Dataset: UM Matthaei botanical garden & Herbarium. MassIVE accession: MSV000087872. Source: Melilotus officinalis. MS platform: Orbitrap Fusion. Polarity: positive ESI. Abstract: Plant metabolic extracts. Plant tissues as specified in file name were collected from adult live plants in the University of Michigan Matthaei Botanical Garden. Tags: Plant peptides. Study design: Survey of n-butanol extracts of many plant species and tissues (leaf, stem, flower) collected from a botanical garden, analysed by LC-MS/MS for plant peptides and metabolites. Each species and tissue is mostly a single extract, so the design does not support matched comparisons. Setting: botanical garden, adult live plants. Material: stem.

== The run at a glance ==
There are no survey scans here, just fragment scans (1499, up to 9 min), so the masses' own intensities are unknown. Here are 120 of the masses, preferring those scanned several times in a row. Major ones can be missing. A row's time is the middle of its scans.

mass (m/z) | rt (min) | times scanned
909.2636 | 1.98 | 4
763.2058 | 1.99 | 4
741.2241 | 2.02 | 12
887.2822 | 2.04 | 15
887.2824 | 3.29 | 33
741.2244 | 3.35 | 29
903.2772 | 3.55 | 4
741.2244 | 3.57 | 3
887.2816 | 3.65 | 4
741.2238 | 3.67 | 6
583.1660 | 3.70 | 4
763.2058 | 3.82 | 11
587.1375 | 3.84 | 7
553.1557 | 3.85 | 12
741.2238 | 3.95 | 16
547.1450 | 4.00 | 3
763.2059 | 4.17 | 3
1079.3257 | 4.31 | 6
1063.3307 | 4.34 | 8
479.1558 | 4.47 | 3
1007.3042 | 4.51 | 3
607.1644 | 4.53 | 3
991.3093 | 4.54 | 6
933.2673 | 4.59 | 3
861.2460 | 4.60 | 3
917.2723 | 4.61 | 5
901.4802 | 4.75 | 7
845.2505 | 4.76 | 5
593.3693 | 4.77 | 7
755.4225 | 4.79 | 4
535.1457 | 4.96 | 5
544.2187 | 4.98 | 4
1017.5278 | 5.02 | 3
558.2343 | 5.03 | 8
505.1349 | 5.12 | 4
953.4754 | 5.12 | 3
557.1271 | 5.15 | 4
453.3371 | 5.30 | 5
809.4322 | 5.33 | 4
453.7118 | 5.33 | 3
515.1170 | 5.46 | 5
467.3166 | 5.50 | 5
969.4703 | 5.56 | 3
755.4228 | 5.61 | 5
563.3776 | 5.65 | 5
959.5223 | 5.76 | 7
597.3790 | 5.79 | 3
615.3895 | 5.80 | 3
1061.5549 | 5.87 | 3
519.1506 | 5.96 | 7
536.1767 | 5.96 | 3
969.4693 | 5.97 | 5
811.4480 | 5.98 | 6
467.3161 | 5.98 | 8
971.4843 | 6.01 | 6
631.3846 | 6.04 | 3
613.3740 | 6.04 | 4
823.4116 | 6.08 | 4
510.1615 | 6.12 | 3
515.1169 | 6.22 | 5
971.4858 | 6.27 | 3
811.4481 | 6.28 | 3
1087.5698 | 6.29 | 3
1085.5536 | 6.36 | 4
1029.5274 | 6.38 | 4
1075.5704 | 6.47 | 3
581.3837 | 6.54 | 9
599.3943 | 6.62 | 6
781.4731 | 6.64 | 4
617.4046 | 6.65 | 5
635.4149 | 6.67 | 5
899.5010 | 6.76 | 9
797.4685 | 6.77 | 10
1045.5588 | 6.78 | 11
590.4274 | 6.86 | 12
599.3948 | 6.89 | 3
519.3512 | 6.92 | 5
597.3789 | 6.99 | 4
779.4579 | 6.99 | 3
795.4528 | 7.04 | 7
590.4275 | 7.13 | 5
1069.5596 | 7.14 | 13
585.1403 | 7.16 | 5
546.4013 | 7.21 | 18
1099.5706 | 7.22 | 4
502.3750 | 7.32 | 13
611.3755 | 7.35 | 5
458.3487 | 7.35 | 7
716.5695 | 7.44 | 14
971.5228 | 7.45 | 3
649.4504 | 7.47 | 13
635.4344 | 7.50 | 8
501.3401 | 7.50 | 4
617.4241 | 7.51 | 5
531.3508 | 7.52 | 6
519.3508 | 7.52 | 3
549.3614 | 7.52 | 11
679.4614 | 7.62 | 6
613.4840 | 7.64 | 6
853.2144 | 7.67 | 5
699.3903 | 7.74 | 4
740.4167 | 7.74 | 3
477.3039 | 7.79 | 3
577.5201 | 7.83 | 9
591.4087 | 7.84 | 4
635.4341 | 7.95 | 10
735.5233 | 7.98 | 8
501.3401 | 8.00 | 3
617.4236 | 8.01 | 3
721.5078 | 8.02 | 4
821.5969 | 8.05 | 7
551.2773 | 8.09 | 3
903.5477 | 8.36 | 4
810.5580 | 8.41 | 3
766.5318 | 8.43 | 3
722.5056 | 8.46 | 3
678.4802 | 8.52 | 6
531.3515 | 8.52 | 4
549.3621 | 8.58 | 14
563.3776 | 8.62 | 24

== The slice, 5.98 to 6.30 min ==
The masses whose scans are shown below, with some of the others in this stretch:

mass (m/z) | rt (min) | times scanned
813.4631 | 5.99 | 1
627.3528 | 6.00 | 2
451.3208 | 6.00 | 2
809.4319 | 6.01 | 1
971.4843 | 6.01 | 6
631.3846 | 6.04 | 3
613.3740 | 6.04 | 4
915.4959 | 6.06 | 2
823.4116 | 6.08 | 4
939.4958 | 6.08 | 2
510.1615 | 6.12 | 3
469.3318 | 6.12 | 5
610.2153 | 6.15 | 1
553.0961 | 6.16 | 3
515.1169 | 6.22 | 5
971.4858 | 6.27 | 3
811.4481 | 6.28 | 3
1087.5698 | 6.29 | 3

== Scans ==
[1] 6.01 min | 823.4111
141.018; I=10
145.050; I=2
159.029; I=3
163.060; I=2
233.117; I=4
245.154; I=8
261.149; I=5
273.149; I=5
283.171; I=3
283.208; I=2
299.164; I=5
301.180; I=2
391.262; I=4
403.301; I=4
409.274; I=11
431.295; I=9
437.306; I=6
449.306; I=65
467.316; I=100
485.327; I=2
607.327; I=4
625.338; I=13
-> C42H63O16+; most likely C42H62O16 as [M+H]+. No structure assigned. Estimated probability 0.82.
Peak formulas, by exact mass:
- m/z 625.338 C36H49O9+
- m/z 467.316 C30H43O4+
- m/z 449.306 C30H41O3+
- m/z 437.306 C29H41O3+
- m/z 431.295 C30H39O2+
- m/z 409.274 C27H37O3+
- m/z 299.164 C19H23O3+
- m/z 273.149 C17H21O3+
- m/z 261.149 C16H21O3+
- m/z 245.154 C16H21O2+
- m/z 141.018 C6H5O4+
Possible structures for C42H62O16 [M+H]+ (probability):
- 0.13 CC1(C(=O)O)CC(=O)C2(C)CCC3(C)C(=C2C1)C=CC1C2(C)CCC(OC4OC(C(=O)O)C(O)C(O)C4OC4OC(CO)C(O)C(O)C4O)C(C)(CO)C2CCC13C (in silico)
- 0.87 none of these

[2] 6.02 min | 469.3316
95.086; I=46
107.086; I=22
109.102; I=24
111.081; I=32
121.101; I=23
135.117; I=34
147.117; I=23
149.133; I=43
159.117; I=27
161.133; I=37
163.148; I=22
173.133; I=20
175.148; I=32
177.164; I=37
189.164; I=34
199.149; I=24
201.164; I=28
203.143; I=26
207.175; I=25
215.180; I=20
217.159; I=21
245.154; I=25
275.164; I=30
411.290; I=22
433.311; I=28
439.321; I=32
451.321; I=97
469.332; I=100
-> Ion formula C30H45O4+; adduct and structure open. Estimated probability 1.00. Class: Prenol lipids. Possibly formed in the source.
Peak formulas, by exact mass:
- m/z 469.332 precursor
- m/z 451.321 C30H43O3+ loss of H2O
- m/z 439.321 C29H43O3+ loss of CH2O
- m/z 433.311 C30H41O2+ loss of 2 H2O
- m/z 411.290 C27H39O3+ loss of C3H6O
- m/z 275.164 C17H23O3+
- m/z 245.154 C16H21O2+
- m/z 217.159 C15H21O+
- m/z 215.180 C16H23+
- m/z 207.175 C14H23O+
- m/z 203.143 C14H19O+
- m/z 201.164 C15H21+
- m/z 199.149 C15H19+
- m/z 189.164 C14H21+
- m/z 177.164 C13H21+
- m/z 175.148 C13H19+
- m/z 173.133 C13H17+
- m/z 163.148 C12H19+
- m/z 161.133 C12H17+
- m/z 159.117 C12H15+
- m/z 149.133 C11H17+
- m/z 147.117 C11H15+
- m/z 135.117 C10H15+
- m/z 121.101 C9H13+
- m/z 111.081 C7H11O+
- m/z 109.102 C8H13+
- m/z 107.086 C8H11+
- m/z 95.086 C7H11+

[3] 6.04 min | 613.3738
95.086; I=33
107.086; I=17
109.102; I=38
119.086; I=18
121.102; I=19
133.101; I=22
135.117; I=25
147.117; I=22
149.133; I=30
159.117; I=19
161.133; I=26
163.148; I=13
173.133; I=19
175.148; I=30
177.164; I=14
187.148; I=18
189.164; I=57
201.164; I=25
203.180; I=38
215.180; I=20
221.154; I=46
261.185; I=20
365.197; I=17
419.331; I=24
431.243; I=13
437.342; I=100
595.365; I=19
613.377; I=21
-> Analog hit: a known compound | CC(=O)OCC1(C)C(OC(C)=O)CCC2(C)CC3CCC4C(=CC(=O)C5C(C)(C)C(OC(C)=O)CCC45C)CC3(C)CC21 | [M+H]+ | delta +13.9793 | +O -H2. So [M+H]+ of C36H52O8. The link is tentative.
Peak formulas, by exact mass:
- m/z 613.377 precursor
- m/z 595.365 C36H51O7+ loss of H2O
- m/z 437.342 C30H45O2+
- m/z 419.331 C30H43O+
- m/z 261.185 C17H25O2+
- m/z 215.180 C16H23+
- m/z 203.180 C15H23+
- m/z 201.164 C15H21+
- m/z 189.164 C14H21+
- m/z 187.148 C14H19+
- m/z 177.164 C13H21+
- m/z 175.148 C13H19+
- m/z 173.133 C13H17+
- m/z 163.148 C12H19+
- m/z 161.133 C12H17+
- m/z 159.117 C12H15+
- m/z 149.133 C11H17+
- m/z 147.117 C11H15+
- m/z 135.117 C10H15+
- m/z 133.101 C10H13+
- m/z 121.102 C9H13+
- m/z 119.086 C9H11+
- m/z 109.102 C8H13+
- m/z 107.086 C8H11+
- m/z 95.086 C7H11+

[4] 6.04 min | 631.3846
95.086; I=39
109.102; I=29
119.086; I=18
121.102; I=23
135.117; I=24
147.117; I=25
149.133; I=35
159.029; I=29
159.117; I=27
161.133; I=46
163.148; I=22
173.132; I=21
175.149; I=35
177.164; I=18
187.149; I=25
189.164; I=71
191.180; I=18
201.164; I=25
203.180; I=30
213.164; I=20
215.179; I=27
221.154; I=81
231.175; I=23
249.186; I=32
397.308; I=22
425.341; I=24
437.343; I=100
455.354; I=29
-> Level 3: related to the [M+H]+ ion of a known compound, CC(=O)OCC1(C)C(OC(C)=O)CCC2(C)CC3CCC4=C(CC(=O)C5C4(C)CCC(OC(C)=O)C5(C)C)CC3(C)CC21, with +O2 (+31.9898 Da). Formula C36H54O9, [M+H]+. Treat the relationship as a lead only.
Peak formulas, by exact mass:
- m/z 455.354 C30H47O3+
- m/z 437.343 C30H45O2+
- m/z 249.186 C16H25O2+
- m/z 221.154 C14H21O2+
- m/z 215.179 C16H23+
- m/z 213.164 C16H21+
- m/z 203.180 C15H23+
- m/z 201.164 C15H21+
- m/z 191.180 C14H23+
- m/z 189.164 C14H21+
- m/z 187.149 C14H19+
- m/z 177.164 C13H21+
- m/z 175.149 C13H19+
- m/z 173.132 C13H17+
- m/z 163.148 C12H19+
- m/z 161.133 C12H17+
- m/z 159.117 C12H15+
- m/z 149.133 C11H17+
- m/z 147.117 C11H15+
- m/z 135.117 C10H15+
- m/z 121.102 C9H13+
- m/z 119.086 C9H11+
- m/z 109.102 C8H13+
- m/z 95.086 C7H11+

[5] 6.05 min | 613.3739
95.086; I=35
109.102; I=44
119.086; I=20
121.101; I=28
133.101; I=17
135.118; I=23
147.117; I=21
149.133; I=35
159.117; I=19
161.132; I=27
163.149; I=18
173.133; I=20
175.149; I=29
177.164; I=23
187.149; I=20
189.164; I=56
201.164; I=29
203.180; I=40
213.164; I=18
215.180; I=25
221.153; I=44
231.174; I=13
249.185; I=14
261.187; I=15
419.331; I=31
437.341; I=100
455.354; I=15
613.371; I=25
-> Appears at about the same time as scan 4, and the two masses fit one molecule, C36H54O9, as [M+H]+ there and [M+H-H2O]+ here. The ion is then C36H53O8+.
Peak formulas, by exact mass:
- m/z 613.371 precursor
- m/z 437.341 C30H45O2+
- m/z 419.331 C30H43O+
- m/z 261.187 C17H25O2+
- m/z 231.174 C16H23O+
- m/z 215.180 C16H23+
- m/z 213.164 C16H21+
- m/z 203.180 C15H23+
- m/z 201.164 C15H21+
- m/z 189.164 C14H21+
- m/z 187.149 C14H19+
- m/z 177.164 C13H21+
- m/z 175.149 C13H19+
- m/z 173.133 C13H17+
- m/z 163.149 C12H19+
- m/z 161.132 C12H17+
- m/z 159.117 C12H15+
- m/z 149.133 C11H17+
- m/z 147.117 C11H15+
- m/z 135.118 C10H15+
- m/z 133.101 C10H13+
- m/z 121.101 C9H13+
- m/z 119.086 C9H11+
- m/z 109.102 C8H13+
- m/z 95.086 C7H11+

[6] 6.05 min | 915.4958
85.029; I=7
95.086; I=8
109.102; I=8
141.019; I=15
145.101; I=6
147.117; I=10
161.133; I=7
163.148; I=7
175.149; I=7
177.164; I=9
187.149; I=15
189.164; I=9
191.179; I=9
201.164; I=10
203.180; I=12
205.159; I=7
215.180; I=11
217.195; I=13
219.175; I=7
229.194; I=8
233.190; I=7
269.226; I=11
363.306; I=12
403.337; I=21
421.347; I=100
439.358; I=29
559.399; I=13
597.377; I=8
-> C46H75O18+; most likely C46H74O18 as [M+H]+. No structure assigned. Estimated probability 0.83.
Peak formulas, by exact mass:
- m/z 597.377 C36H53O7+
- m/z 559.399 C34H55O6+
- m/z 439.358 C30H47O2+
- m/z 421.347 C30H45O+
- m/z 403.337 C30H43+
- m/z 363.306 C27H39+
- m/z 269.226 C20H29+
- m/z 233.190 C16H25O+
- m/z 229.194 C17H25+
- m/z 219.175 C15H23O+
- m/z 217.195 C16H25+
- m/z 215.180 C16H23+
- m/z 205.159 C14H21O+
- m/z 203.180 C15H23+
- m/z 201.164 C15H21+
- m/z 191.179 C14H23+
- m/z 189.164 C14H21+
- m/z 187.149 C14H19+
- m/z 177.164 C13H21+
- m/z 175.149 C13H19+
- m/z 163.148 C12H19+
- m/z 161.133 C12H17+
- m/z 147.117 C11H15+
- m/z 145.101 C11H13+
- m/z 141.019 C6H5O4+
- m/z 109.102 C8H13+
- m/z 95.086 C7H11+
- m/z 85.029 C4H5O2+

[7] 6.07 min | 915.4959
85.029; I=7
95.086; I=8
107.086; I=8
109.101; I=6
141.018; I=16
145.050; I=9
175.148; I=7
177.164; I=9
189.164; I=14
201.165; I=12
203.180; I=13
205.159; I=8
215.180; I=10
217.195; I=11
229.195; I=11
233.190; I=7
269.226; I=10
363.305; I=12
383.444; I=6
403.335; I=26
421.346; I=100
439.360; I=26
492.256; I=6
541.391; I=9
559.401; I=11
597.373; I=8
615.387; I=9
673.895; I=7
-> C46H75O18+; most likely C46H74O18 as [M+H]+. No structure assigned. Estimated probability 0.83.
Peak formulas, by exact mass:
- m/z 615.387 C36H55O8+
- m/z 559.401 C34H55O6+
- m/z 541.391 C34H53O5+
- m/z 421.346 C30H45O+
- m/z 403.335 C30H43+
- m/z 363.305 C27H39+
- m/z 269.226 C20H29+
- m/z 233.190 C16H25O+
- m/z 229.195 C17H25+
- m/z 217.195 C16H25+
- m/z 215.180 C16H23+
- m/z 205.159 C14H21O+
- m/z 203.180 C15H23+
- m/z 201.165 C15H21+
- m/z 189.164 C14H21+
- m/z 177.164 C13H21+
- m/z 175.148 C13H19+
- m/z 145.050 C6H9O4+
- m/z 141.018 C6H5O4+
- m/z 109.101 C8H13+
- m/z 107.086 C8H11+
- m/z 95.086 C7H11+
- m/z 85.029 C4H5O2+

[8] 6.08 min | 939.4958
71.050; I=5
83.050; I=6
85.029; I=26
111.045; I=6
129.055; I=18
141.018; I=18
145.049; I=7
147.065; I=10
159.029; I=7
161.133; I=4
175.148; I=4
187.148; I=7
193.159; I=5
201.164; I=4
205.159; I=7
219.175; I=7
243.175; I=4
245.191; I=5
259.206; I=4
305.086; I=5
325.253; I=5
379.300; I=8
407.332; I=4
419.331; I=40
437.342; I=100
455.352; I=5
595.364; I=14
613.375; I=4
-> Ion formula C48H75O18+; adduct and structure open. Estimated probability 0.98.
Peak formulas, by exact mass:
- m/z 595.364 C36H51O7+
- m/z 455.352 C30H47O3+
- m/z 437.342 C30H45O2+
- m/z 419.331 C30H43O+
- m/z 407.332 C29H43O+
- m/z 379.300 C27H39O+
- m/z 325.253 C23H33O+
- m/z 305.086 C12H17O9+
- m/z 245.191 C17H25O+
- m/z 243.175 C17H23O+
- m/z 219.175 C15H23O+
- m/z 205.159 C14H21O+
- m/z 201.164 C15H21+
- m/z 193.159 C13H21O+
- m/z 187.148 C14H19+
- m/z 175.148 C13H19+
- m/z 161.133 C12H17+
- m/z 159.029 C6H7O5+
- m/z 147.065 C6H11O4+
- m/z 145.049 C6H9O4+
- m/z 141.018 C6H5O4+
- m/z 129.055 C6H9O3+
- m/z 111.045 C6H7O2+
- m/z 85.029 C4H5O2+
- m/z 83.050 C5H7O+
- m/z 71.050 C4H7O+

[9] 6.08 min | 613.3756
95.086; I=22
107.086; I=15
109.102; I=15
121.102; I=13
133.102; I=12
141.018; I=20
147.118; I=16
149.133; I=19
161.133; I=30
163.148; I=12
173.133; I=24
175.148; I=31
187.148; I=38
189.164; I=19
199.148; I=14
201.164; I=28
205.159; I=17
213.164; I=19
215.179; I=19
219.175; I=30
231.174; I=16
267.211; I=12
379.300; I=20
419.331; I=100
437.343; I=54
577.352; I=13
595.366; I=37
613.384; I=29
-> Appears at about the same time as scan 4, and the two masses fit one molecule, C36H54O9, as [M+H]+ there and [M+H-H2O]+ here. The ion is then C36H53O8+.
Peak formulas, by exact mass:
- m/z 595.366 C36H51O7+ loss of H2O
- m/z 577.352 C36H49O6+ loss of 2 H2O
- m/z 437.343 C30H45O2+
- m/z 419.331 C30H43O+
- m/z 379.300 C27H39O+
- m/z 267.211 C20H27+
- m/z 231.174 C16H23O+
- m/z 219.175 C15H23O+
- m/z 215.179 C16H23+
- m/z 213.164 C16H21+
- m/z 205.159 C14H21O+
- m/z 201.164 C15H21+
- m/z 199.148 C15H19+
- m/z 189.164 C14H21+
- m/z 187.148 C14H19+
- m/z 175.148 C13H19+
- m/z 173.133 C13H17+
- m/z 163.148 C12H19+
- m/z 161.133 C12H17+
- m/z 149.133 C11H17+
- m/z 147.118 C11H15+
- m/z 141.018 C6H5O4+
- m/z 133.102 C10H13+
- m/z 121.102 C9H13+
- m/z 109.102 C8H13+
- m/z 107.086 C8H11+
- m/z 95.086 C7H11+

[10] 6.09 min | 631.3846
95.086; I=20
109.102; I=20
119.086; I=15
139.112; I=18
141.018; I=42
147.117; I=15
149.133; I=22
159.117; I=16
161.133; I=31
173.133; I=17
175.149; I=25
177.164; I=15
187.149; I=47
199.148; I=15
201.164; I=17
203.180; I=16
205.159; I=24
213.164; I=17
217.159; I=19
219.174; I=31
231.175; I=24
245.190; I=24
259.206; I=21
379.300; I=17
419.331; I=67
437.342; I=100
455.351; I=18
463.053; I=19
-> Ion formula C36H55O9+; adduct and structure open. Estimated probability 1.00.
Peak formulas, by exact mass:
- m/z 455.351 C30H47O3+
- m/z 437.342 C30H45O2+
- m/z 419.331 C30H43O+
- m/z 379.300 C27H39O+
- m/z 259.206 C18H27O+
- m/z 245.190 C17H25O+
- m/z 231.175 C16H23O+
- m/z 219.174 C15H23O+
- m/z 217.159 C15H21O+
- m/z 213.164 C16H21+
- m/z 205.159 C14H21O+
- m/z 203.180 C15H23+
- m/z 201.164 C15H21+
- m/z 199.148 C15H19+
- m/z 187.149 C14H19+
- m/z 177.164 C13H21+
- m/z 175.149 C13H19+
- m/z 173.133 C13H17+
- m/z 161.133 C12H17+
- m/z 159.117 C12H15+
- m/z 149.133 C11H17+
- m/z 147.117 C11H15+
- m/z 141.018 C6H5O4+
- m/z 139.112 C9H15O+
- m/z 119.086 C9H11+
- m/z 109.102 C8H13+
- m/z 95.086 C7H11+

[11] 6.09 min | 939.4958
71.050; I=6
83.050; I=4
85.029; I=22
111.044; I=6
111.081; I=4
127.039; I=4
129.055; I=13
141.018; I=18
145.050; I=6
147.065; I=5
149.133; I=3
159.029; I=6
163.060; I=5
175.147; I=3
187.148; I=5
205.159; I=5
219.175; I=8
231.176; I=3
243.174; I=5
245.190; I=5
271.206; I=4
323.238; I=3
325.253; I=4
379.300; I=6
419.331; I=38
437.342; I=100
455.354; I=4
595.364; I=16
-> Ion formula C48H75O18+; adduct and structure open. Estimated probability 0.98.
Peak formulas, by exact mass:
- m/z 595.364 C36H51O7+
- m/z 437.342 C30H45O2+
- m/z 419.331 C30H43O+
- m/z 379.300 C27H39O+
- m/z 325.253 C23H33O+
- m/z 271.206 C19H27O+
- m/z 245.190 C17H25O+
- m/z 243.174 C17H23O+
- m/z 219.175 C15H23O+
- m/z 205.159 C14H21O+
- m/z 187.148 C14H19+
- m/z 163.060 C6H11O5+
- m/z 159.029 C6H7O5+
- m/z 147.065 C6H11O4+
- m/z 145.050 C6H9O4+
- m/z 141.018 C6H5O4+
- m/z 129.055 C6H9O3+
- m/z 111.044 C6H7O2+
- m/z 85.029 C4H5O2+
- m/z 71.050 C4H7O+

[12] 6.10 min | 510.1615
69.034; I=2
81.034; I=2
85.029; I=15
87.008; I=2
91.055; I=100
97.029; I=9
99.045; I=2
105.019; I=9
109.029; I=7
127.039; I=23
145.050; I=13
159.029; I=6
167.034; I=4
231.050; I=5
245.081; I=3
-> C23H28NO12+; most likely C23H24O12 as [M+NH4]+. No structure assigned. Estimated probability 1.00.
Peak formulas, by exact mass:
- m/z 231.050 C9H11O7+
- m/z 159.029 C6H7O5+
- m/z 145.050 C6H9O4+
- m/z 127.039 C6H7O3+
- m/z 109.029 C6H5O2+
- m/z 105.019 C3H5O4+
- m/z 97.029 C5H5O2+
- m/z 91.055 C7H7+
- m/z 85.029 C4H5O2+

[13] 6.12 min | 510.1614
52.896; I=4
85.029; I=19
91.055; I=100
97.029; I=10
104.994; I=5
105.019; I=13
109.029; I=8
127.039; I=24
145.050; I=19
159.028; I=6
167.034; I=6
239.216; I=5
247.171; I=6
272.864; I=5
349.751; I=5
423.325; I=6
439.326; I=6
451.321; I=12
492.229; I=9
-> C23H28NO12+; most likely C23H24O12 as [M+NH4]+. No structure assigned. Estimated probability 0.96.
Peak formulas, by exact mass:
- m/z 167.034 C8H7O4+
- m/z 159.028 C6H7O5+
- m/z 145.050 C6H9O4+
- m/z 127.039 C6H7O3+
- m/z 109.029 C6H5O2+
- m/z 105.019 C3H5O4+
- m/z 97.029 C5H5O2+
- m/z 91.055 C7H7+
- m/z 85.029 C4H5O2+

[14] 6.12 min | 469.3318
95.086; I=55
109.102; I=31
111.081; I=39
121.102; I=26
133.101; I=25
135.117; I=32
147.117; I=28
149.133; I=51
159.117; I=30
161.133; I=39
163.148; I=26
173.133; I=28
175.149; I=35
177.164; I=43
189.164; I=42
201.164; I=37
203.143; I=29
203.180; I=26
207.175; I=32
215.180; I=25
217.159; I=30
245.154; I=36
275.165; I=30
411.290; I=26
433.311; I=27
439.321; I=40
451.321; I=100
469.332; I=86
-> Ion formula C30H45O4+; adduct and structure open. Estimated probability 1.00. Class: Prenol lipids. Possibly formed in the source.
Peak formulas, by exact mass:
- m/z 469.332 precursor
- m/z 451.321 C30H43O3+ loss of H2O
- m/z 439.321 C29H43O3+ loss of CH2O
- m/z 433.311 C30H41O2+ loss of 2 H2O
- m/z 411.290 C27H39O3+ loss of C3H6O
- m/z 275.165 C17H23O3+
- m/z 245.154 C16H21O2+
- m/z 217.159 C15H21O+
- m/z 215.180 C16H23+
- m/z 207.175 C14H23O+
- m/z 203.180 C15H23+
- m/z 203.143 C14H19O+
- m/z 201.164 C15H21+
- m/z 189.164 C14H21+
- m/z 177.164 C13H21+
- m/z 175.149 C13H19+
- m/z 173.133 C13H17+
- m/z 163.148 C12H19+
- m/z 161.133 C12H17+
- m/z 159.117 C12H15+
- m/z 149.133 C11H17+
- m/z 147.117 C11H15+
- m/z 135.117 C10H15+
- m/z 133.101 C10H13+
- m/z 121.102 C9H13+
- m/z 111.081 C7H11O+
- m/z 109.102 C8H13+
- m/z 95.086 C7H11+

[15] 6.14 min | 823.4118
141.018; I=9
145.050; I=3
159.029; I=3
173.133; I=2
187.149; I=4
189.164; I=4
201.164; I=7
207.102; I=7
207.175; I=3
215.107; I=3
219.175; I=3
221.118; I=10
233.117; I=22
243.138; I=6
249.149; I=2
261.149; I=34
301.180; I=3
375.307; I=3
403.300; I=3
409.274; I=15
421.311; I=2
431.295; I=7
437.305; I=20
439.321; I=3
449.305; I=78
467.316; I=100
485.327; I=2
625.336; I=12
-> Ion formula C42H63O16+; adduct and structure open. Estimated probability 0.99.
Peak formulas, by exact mass:
- m/z 625.336 C36H49O9+
- m/z 467.316 C30H43O4+
- m/z 449.305 C30H41O3+
- m/z 437.305 C29H41O3+
- m/z 431.295 C30H39O2+
- m/z 409.274 C27H37O3+
- m/z 261.149 C16H21O3+
- m/z 243.138 C16H19O2+
- m/z 233.117 C14H17O3+
- m/z 221.118 C13H17O3+
- m/z 207.102 C12H15O3+
- m/z 201.164 C15H21+
- m/z 141.018 C6H5O4+
Possible structures for C42H62O16 [M+H]+ (probability):
- 0.11 CC1(C(=O)O)CC(=O)C2(C)CCC3(C)C(=C2C1)C=CC1C2(C)CCC(OC4OC(C(=O)O)C(O)C(O)C4OC4OC(CO)C(O)C(O)C4O)C(C)(CO)C2CCC13C (in silico)
- 0.89 none of these

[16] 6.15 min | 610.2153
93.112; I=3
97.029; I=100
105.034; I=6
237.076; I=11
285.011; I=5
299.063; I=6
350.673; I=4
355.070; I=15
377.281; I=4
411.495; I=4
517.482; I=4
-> Ranked ion formulas (unconfirmed): C28H36NO14+, score 0.15; C23H43NNaO12P2+, score 0.11. Fragments with one fitting formula: 97.029 C5H5O2+.

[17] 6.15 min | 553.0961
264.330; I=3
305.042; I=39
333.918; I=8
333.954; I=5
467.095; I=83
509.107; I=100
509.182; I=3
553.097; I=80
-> Ion formula C25H22NaO13+; adduct and structure open. Estimated probability 0.97.
Peak formulas, by exact mass:
- m/z 553.097 precursor
- m/z 509.107 C24H22NaO11+ loss of CO2
- m/z 467.095 C22H20NaO10+ loss of C3H2O3
- m/z 305.042 C16H10NaO5+

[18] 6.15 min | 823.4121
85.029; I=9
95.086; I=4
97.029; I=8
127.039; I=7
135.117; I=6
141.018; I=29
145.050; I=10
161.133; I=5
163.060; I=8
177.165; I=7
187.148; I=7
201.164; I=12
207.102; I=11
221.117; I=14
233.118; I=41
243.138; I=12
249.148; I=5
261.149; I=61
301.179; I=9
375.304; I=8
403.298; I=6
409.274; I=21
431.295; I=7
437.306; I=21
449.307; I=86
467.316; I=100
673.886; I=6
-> Ion formula C42H63O16+; adduct and structure open. Estimated probability 0.99.
Peak formulas, by exact mass:
- m/z 467.316 C30H43O4+
- m/z 449.307 C30H41O3+
- m/z 437.306 C29H41O3+
- m/z 431.295 C30H39O2+
- m/z 409.274 C27H37O3+
- m/z 403.298 C29H39O+
- m/z 375.304 C28H39+
- m/z 301.179 C19H25O3+
- m/z 261.149 C16H21O3+
- m/z 249.148 C15H21O3+
- m/z 243.138 C16H19O2+
- m/z 233.118 C14H17O3+
- m/z 221.117 C13H17O3+
- m/z 207.102 C12H15O3+
- m/z 201.164 C15H21+
- m/z 187.148 C14H19+
- m/z 177.165 C13H21+
- m/z 163.060 C6H11O5+
- m/z 161.133 C12H17+
- m/z 145.050 C6H9O4+
- m/z 141.018 C6H5O4+
- m/z 135.117 C10H15+
- m/z 127.039 C6H7O3+
- m/z 97.029 C5H5O2+
- m/z 95.086 C7H11+
- m/z 85.029 C4H5O2+
Possible structures for C42H62O16 [M+H]+ (probability):
- 0.11 CC1(C(=O)O)CC(=O)C2(C)CCC3(C)C(=C2C1)C=CC1C2(C)CCC(OC4OC(C(=O)O)C(O)C(O)C4OC4OC(CO)C(O)C(O)C4O)C(C)(CO)C2CCC13C (in silico)
- 0.89 none of these

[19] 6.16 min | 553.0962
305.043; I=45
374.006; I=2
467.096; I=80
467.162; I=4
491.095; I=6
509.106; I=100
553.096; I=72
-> Ion formula C25H22NaO13+; adduct and structure open. Estimated probability 0.97.
Peak formulas, by exact mass:
- m/z 553.096 precursor
- m/z 509.106 C24H22NaO11+ loss of CO2
- m/z 491.095 C24H20NaO10+ loss of CH2O3
- m/z 467.096 C22H20NaO10+ loss of C3H2O3
- m/z 305.043 C16H10NaO5+

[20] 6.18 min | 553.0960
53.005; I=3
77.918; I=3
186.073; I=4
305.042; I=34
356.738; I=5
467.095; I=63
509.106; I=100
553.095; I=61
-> Ion formula C25H22NaO13+; adduct and structure open. Estimated probability 0.97.
Peak formulas, by exact mass:
- m/z 553.095 precursor
- m/z 509.106 C24H22NaO11+ loss of CO2
- m/z 467.095 C22H20NaO10+ loss of C3H2O3
- m/z 305.042 C16H10NaO5+

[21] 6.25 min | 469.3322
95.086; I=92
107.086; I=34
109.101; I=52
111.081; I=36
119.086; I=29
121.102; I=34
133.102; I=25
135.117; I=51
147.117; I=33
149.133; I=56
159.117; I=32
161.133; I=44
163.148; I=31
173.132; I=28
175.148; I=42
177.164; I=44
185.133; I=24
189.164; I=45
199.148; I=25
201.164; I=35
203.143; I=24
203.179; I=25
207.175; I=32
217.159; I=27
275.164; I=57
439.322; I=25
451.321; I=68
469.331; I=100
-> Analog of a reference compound (CC(=CCCC(C)C1CCC2(C)C3=CCC4C(C)(C)C(=O)CCC4(C)C3CCC12C)C(=O)O); mass difference +13.9793, +O -H2. Formula C30H44O4, [M+H]+. The scaffold is a hypothesis.
Peak formulas, by exact mass:
- m/z 469.331 precursor
- m/z 451.321 C30H43O3+ loss of H2O
- m/z 217.159 C15H21O+
- m/z 207.175 C14H23O+
- m/z 203.179 C15H23+
- m/z 203.143 C14H19O+
- m/z 201.164 C15H21+
- m/z 199.148 C15H19+
- m/z 189.164 C14H21+
- m/z 175.148 C13H19+
- m/z 173.132 C13H17+
- m/z 163.148 C12H19+
- m/z 161.133 C12H17+
- m/z 159.117 C12H15+
- m/z 149.133 C11H17+
- m/z 147.117 C11H15+
- m/z 135.117 C10H15+
- m/z 133.102 C10H13+
- m/z 121.102 C9H13+
- m/z 119.086 C9H11+
- m/z 111.081 C7H11O+
- m/z 109.101 C8H13+
- m/z 107.086 C8H11+
- m/z 95.086 C7H11+

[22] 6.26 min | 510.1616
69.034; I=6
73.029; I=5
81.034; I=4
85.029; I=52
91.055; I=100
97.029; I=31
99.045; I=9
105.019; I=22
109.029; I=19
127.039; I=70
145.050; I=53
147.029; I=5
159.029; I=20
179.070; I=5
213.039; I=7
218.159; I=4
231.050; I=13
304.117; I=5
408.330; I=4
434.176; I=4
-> C23H28NO12+; most likely C23H24O12 as [M+NH4]+. No structure assigned. Estimated probability 0.99.
Peak formulas, by exact mass:
- m/z 304.117 C16H18NO5+
- m/z 231.050 C9H11O7+
- m/z 213.039 C9H9O6+
- m/z 179.070 C10H11O3+
- m/z 159.029 C6H7O5+
- m/z 147.029 C5H7O5+
- m/z 145.050 C6H9O4+
- m/z 127.039 C6H7O3+
- m/z 109.029 C6H5O2+
- m/z 105.019 C3H5O4+
- m/z 99.045 C5H7O2+
- m/z 97.029 C5H5O2+
- m/z 91.055 C7H7+
- m/z 85.029 C4H5O2+
- m/z 81.034 C5H5O+
- m/z 73.029 C3H5O2+
- m/z 69.034 C4H5O+

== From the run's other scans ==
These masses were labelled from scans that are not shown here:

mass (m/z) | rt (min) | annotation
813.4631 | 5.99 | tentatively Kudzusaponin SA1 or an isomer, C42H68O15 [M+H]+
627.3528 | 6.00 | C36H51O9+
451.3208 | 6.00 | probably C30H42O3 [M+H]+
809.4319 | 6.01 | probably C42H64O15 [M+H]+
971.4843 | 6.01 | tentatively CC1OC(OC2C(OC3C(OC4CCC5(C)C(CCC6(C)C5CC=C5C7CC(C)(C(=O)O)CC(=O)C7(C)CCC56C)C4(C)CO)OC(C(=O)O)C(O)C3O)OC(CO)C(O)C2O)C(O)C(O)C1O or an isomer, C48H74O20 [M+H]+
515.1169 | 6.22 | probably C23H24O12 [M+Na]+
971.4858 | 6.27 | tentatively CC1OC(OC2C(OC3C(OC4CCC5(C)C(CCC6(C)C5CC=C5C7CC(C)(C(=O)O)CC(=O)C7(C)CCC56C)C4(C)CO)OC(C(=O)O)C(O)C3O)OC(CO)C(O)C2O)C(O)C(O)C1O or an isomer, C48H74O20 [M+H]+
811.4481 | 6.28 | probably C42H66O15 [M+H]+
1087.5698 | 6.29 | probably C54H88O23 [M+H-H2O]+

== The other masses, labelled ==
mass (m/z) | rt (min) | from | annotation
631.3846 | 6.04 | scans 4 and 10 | probably C36H54O9 [M+H]+
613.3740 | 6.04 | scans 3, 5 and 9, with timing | probably [M+H-H2O]+ of the molecule that gives 631.3846 (C36H54O9)
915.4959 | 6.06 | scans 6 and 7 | probably C46H74O18 [M+H]+
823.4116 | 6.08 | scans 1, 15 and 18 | probably C42H62O16 [M+H]+
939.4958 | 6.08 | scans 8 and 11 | C48H75O18+
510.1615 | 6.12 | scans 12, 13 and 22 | probably C23H24O12 [M+NH4]+
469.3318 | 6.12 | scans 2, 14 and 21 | probably C30H44O4 [M+H]+
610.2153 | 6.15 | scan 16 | no label
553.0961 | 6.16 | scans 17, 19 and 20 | C25H22NaO13+

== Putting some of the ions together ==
- At 6.04 min, 2 masses probably come from one molecule, C36H54O9: 631.3846 [M+H]+ and 613.3740 [M+H-H2O]+.